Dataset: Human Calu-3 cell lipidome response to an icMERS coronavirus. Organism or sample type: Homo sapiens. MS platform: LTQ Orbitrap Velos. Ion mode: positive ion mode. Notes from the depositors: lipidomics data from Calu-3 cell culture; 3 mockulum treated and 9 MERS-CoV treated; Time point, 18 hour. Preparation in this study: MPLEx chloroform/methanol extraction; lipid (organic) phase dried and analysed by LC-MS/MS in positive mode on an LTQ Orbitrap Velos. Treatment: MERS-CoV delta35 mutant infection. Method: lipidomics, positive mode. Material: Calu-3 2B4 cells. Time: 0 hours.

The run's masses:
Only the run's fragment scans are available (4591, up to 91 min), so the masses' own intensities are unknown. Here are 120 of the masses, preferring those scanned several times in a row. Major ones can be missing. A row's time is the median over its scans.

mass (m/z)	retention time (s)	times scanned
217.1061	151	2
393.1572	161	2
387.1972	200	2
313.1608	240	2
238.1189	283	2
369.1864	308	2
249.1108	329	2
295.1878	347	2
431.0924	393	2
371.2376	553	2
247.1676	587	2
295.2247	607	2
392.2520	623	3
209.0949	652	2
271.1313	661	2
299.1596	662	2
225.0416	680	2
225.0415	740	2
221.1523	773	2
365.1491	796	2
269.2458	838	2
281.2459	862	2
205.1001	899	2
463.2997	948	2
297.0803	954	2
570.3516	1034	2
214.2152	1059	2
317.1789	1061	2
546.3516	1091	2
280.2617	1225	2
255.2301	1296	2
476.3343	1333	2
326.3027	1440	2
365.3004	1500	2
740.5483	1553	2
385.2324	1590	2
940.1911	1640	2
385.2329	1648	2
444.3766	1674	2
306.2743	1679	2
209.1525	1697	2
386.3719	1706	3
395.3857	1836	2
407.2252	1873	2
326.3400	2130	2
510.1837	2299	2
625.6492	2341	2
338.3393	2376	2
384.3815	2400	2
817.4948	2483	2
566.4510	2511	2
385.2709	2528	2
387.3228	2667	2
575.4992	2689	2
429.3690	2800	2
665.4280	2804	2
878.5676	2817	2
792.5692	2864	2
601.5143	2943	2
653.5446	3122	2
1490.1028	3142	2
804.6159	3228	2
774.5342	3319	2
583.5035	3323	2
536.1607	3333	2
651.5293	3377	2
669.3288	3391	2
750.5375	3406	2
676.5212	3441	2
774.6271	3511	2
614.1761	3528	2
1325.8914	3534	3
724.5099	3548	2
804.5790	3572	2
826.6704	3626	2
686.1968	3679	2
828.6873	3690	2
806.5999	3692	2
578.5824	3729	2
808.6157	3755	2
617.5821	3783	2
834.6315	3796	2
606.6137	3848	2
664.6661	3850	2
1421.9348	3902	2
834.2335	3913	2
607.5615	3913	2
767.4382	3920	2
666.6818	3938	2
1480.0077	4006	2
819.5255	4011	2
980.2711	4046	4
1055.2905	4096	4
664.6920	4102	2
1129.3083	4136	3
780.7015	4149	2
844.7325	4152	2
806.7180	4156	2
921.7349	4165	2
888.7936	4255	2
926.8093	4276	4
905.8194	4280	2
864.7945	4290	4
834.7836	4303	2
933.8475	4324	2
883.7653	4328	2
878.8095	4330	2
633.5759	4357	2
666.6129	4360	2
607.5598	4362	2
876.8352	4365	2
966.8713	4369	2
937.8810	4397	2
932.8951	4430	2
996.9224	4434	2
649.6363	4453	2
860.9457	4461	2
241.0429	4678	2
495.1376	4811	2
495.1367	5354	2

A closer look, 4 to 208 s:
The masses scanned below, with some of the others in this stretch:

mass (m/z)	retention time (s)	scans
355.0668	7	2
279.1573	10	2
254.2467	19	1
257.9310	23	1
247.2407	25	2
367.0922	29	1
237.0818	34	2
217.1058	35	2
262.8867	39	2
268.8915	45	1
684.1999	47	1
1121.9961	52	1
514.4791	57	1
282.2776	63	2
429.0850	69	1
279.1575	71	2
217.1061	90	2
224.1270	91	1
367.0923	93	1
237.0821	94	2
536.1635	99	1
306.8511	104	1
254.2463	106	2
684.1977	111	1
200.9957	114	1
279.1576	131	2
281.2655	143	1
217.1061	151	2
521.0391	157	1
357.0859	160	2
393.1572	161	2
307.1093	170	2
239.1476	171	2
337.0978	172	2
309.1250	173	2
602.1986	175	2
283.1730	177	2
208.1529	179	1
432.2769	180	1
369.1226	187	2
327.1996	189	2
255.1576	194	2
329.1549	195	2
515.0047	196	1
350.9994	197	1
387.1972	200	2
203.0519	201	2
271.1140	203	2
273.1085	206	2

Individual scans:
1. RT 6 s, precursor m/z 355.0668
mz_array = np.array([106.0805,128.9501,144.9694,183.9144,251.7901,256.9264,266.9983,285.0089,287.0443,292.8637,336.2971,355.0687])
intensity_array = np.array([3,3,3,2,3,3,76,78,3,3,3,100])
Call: Likely siloxane background ion. A better scan would help confirm this. (p = 0.93)

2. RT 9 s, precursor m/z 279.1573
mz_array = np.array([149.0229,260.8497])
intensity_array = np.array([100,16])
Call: C16H23O4+; most likely C16H22O4 as [M+H]+. No structure assigned. (p = 0.90). Likely class: Benzene and substituted derivatives. A better scan would help confirm this.
Chance of each structure for C16H22O4 [M+H]+: Dibutyl phthalate, CCCCOC(=O)c1ccccc1C(=O)OCCCC: 0.29; Diisobutyl phthalate, CC(C)COC(=O)c1ccccc1C(=O)OCC(C)C: 0.07; MEHP, CCCCC(CC)COC(=O)c1ccccc1C(=O)O: 0.07; Octyl hydrogen phthalate, CCCCCCCCOC(=O)c1ccccc1C(=O)O: 0.06; none of these: 0.51
Annotated peaks: 149.0229 = C8H5O3+

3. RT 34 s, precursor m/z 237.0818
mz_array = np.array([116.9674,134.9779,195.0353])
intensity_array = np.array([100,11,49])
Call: Likely inorganic or metal-containing ion. (p = 0.93)

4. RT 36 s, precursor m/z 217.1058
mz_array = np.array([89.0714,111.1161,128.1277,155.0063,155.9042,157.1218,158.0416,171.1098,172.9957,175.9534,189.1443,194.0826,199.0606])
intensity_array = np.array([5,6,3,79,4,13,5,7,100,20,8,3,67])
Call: Small ions: 157.1218 C9H17O2+, 111.1161 C8H15+.

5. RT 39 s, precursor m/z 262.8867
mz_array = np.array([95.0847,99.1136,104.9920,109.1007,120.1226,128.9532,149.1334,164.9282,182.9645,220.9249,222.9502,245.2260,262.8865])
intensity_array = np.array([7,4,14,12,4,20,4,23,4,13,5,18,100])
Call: Likely inorganic or metal-containing ion. A better scan would help confirm this. (p = 0.78)

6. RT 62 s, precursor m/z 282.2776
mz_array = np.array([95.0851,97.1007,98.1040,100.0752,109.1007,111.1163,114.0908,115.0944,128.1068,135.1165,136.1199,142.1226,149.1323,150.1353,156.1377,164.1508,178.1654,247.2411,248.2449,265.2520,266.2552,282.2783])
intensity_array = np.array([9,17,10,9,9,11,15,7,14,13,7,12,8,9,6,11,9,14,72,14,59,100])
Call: Composition C18H36NO+; not identified further.

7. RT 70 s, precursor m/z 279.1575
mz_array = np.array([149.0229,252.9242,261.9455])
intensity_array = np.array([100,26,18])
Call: C16H23O4+; most likely C16H22O4 as [M+H]+. No structure assigned. (p = 0.77). Likely class: Benzene and substituted derivatives.
Chance of each structure for C16H22O4 [M+H]+: Dibutyl phthalate, CCCCOC(=O)c1ccccc1C(=O)OCCCC: 0.27; Diisobutyl phthalate, CC(C)COC(=O)c1ccccc1C(=O)OCC(C)C: 0.07; Octyl hydrogen phthalate, CCCCCCCCOC(=O)c1ccccc1C(=O)O: 0.05; none of these: 0.61
Annotated peaks: 149.0229 = C8H5O3+

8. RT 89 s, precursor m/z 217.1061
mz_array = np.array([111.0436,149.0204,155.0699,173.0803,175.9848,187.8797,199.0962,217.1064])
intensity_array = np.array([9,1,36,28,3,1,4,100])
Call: Tentatively Lactone G (AA-DEG), O=C1CCCCC(=O)OCCOCCO1 (C10H16O5, [M+H]+). A better scan would help confirm this. (p = 0.57).
Chance of each structure: Lactone G (AA-DEG), O=C1CCCCC(=O)OCCOCCO1 as [M+H]+: 0.57; bis(2-hydroxyethyl) hexanedioate, O=C(CCCCC(=O)OCCO)OCCO as [M+H-H2O]+: 0.05; none of these: 0.38
Annotated peaks: 111.0436 = C6H7O2+; 155.0699 = C8H11O3+ loss of C2H6O2; 173.0803 = C8H13O4+ loss of C2H4O; 199.0962 = C10H15O4+ loss of H2O; 217.1064 = C10H17O5+ precursor

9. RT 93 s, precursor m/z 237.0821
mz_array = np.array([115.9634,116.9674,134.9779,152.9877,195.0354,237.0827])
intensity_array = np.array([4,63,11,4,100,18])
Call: Likely inorganic or metal-containing ion. (p = 0.93)

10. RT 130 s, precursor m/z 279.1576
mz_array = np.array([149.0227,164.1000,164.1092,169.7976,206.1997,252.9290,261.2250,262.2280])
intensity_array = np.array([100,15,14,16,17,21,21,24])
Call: C16H23O4+; most likely C16H22O4 as [M+H]+. No structure assigned.

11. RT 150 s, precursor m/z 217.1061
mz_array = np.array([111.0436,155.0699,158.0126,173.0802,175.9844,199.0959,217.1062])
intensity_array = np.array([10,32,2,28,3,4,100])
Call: Mass differences fit H2O to 199.0959. Candidate ion formulas, none certain: C10H17O5+ 0.86. The first would be C10H16O5 as [M+H]+. Assuming C10H17O5+: assigned product ions: 199.0959 C10H15O4+, 173.0802 C8H13O4+, 155.0699 C8H11O3+, 111.0436 C6H7O2+.

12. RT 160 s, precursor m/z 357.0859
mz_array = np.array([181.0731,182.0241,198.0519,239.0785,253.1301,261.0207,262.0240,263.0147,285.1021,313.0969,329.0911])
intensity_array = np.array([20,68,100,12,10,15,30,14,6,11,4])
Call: [M+Na]+ of C16H18N2O4S; probably Penicillin G, CC1(C)SC2C(NC(=O)Cc3ccccc3)C(=O)N2C1C(=O)O or a near isomer. (p = 0.89). Likely class: Peptidomimetics.
Annotated peaks: 181.0731 = C10H10N2Na+; 182.0241 = C6H9NNaO2S+; 198.0519 = C10H9NNaO2+; 239.0785 = C12H12N2NaO2+; 253.1301 = C14H18N2NaO+; 261.0207 = C13H9O4S+ loss of C3H9N2Na; 285.1021 = C14H18N2NaOS+ loss of C2O3; 313.0969 = C15H18N2NaO2S+ loss of CO2

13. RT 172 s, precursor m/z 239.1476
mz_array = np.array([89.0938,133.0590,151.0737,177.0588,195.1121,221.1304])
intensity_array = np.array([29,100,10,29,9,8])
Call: Composition C10H23O6+; not identified further. A better scan would help confirm this. Much of the strong signal is not assigned to this ion.

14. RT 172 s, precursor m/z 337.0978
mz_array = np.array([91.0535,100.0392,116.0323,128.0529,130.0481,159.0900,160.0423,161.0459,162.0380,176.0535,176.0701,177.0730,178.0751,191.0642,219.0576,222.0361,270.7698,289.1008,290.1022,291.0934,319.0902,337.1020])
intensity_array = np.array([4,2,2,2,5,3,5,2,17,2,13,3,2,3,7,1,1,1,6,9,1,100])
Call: Mass differences fit CH2O2 to 291.0934. Small ions: 100.0392 C4H6NO2+, 91.0535 C7H7+. Commonly read as 91.0535 (benzyl or tropylium), though other structures fit.

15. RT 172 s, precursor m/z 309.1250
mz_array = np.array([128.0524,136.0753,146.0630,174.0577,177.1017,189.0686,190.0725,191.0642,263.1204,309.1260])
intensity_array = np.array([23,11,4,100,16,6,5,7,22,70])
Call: [M+H]+ of C15H20N2O3S, probably benzylpenilloic acid, CC1(C)SC(CNC(=O)Cc2ccccc2)NC1C(=O)O. (p = 0.78). Likely class: Carboxylic acids and derivatives.
Chance of each structure for C15H20N2O3S [M+H]+: benzylpenilloic acid, CC1(C)SC(CNC(=O)Cc2ccccc2)NC1C(=O)O: 0.78; none of these: 0.22
Annotated peaks: 128.0524 = C6H10NS+; 136.0753 = C8H10NO+ from *NC(=O)Cc1ccccc1; 146.0630 = C6H12NOS+; 174.0577 = C7H12NO2S+ from *CC1NC(C(=O)O)C(C)(C)S1; 177.1017 = C10H13N2O+; 189.0686 = C7H13N2O2S+ from *NCC1NC(C(=O)O)C(C)(C)S1; 263.1204 = C14H19N2OS+ loss of CH2O2; 309.1260 = C15H21N2O3S+ precursor

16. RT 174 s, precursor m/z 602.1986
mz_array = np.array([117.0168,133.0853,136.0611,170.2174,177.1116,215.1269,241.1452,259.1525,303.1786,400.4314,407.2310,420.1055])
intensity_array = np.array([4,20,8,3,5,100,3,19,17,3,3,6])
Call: Small ions: 136.0611 C5H6N5+, 133.0853 C6H13O3+. Commonly read as 133.0853 (polyethylene glycol unit), though other structures fit.

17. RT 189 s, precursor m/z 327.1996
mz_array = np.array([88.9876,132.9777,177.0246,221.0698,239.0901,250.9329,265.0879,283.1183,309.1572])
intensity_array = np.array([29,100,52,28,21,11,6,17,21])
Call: Composition C14H31O8+; not identified further. A better scan would help confirm this. Much of the strong signal is not assigned to this ion.

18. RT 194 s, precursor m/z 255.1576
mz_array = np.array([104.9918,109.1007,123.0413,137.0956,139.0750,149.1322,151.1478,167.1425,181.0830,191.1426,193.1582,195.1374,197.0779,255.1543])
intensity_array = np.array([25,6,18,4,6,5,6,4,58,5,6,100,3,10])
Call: C14H23O4+; most likely C14H22O4 as [M+H]+. No structure assigned.

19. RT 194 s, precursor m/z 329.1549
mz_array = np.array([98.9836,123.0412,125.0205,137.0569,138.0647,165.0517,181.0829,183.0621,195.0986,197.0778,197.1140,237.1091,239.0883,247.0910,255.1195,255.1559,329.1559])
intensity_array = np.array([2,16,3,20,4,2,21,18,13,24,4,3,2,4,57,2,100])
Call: Candidate ion formulas, none certain: C14H26NaO7+ 0.17.

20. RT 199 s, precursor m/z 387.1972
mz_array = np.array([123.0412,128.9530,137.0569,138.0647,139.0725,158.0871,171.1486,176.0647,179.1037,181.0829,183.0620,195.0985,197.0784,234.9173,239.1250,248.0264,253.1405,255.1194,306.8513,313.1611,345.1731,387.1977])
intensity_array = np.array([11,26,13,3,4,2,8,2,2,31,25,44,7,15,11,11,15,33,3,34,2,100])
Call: C17H32NaO8+; most likely C17H32O8 as [M+Na]+. No structure assigned. A better scan would help confirm this. (p = 0.73).
Annotated peaks: 123.0412 = C5H8NaO2+; 137.0569 = C6H10NaO2+; 139.0725 = C6H12NaO2+; 179.1037 = C9H16NaO2+; 181.0829 = C8H14NaO3+; 183.0620 = C7H12NaO4+; 195.0985 = C9H16NaO3+; 197.0784 = C8H14NaO4+; 239.1250 = C11H20NaO4+; 253.1405 = C12H22NaO4+; 255.1194 = C11H20NaO5+; 313.1611 = C14H26NaO6+ loss of C3H6O2; 387.1977 = C17H32NaO8+ precursor

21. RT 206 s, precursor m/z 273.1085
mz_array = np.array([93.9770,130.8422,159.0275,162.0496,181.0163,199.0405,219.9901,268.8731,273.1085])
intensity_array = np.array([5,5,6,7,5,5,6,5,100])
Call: Composition C14H18NaO4+; not identified further. This ion alone may not settle the call.

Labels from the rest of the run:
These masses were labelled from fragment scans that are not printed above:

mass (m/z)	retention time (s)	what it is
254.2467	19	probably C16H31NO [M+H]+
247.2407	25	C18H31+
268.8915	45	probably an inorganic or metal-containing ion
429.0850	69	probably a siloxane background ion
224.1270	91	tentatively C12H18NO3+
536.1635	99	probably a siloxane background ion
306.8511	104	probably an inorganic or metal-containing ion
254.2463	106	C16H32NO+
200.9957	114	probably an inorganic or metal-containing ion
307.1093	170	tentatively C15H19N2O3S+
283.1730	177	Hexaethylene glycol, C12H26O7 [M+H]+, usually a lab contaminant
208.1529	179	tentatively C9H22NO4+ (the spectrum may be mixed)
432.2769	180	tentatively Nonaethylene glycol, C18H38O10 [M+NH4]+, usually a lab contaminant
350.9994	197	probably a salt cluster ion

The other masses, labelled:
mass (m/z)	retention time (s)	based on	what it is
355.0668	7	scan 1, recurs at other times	probably a siloxane background ion (perhaps background, or a peak's tail)
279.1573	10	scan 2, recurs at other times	probably C16H22O4 [M+H]+ (perhaps background, or a peak's tail)
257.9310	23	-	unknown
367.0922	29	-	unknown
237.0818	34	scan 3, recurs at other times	probably an inorganic or metal-containing ion (perhaps background, or a peak's tail)
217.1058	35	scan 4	unknown
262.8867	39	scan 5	probably an inorganic or metal-containing ion
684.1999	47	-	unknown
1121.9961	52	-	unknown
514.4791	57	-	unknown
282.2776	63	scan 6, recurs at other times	probably C18H36NO+ (perhaps background, or a peak's tail)
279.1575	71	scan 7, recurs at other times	probably C16H22O4 [M+H]+ (perhaps background, or a peak's tail)
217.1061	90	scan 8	tentatively Lactone G (AA-DEG), C10H16O5 [M+H]+, usually a lab contaminant
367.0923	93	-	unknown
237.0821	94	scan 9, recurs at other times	probably an inorganic or metal-containing ion (perhaps background, or a peak's tail)
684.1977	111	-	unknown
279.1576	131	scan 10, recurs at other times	probably C16H22O4 [M+H]+ (perhaps background, or a peak's tail)
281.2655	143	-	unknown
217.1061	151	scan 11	unknown
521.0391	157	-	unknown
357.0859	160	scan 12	likely Penicillin G or an isomer, C16H18N2O4S [M+Na]+
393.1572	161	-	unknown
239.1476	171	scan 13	probably C10H23O6+ (the spectrum may be mixed)
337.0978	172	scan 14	unknown
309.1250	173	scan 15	likely benzylpenilloic acid, C15H20N2O3S [M+H]+
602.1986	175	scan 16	unknown
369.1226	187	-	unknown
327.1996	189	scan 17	probably C14H31O8+ (the spectrum may be mixed)
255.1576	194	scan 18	probably C14H22O4 [M+H]+
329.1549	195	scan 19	unknown
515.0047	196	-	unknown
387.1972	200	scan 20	probably C17H32O8 [M+Na]+
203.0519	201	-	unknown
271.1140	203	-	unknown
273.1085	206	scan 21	probably C14H18NaO4+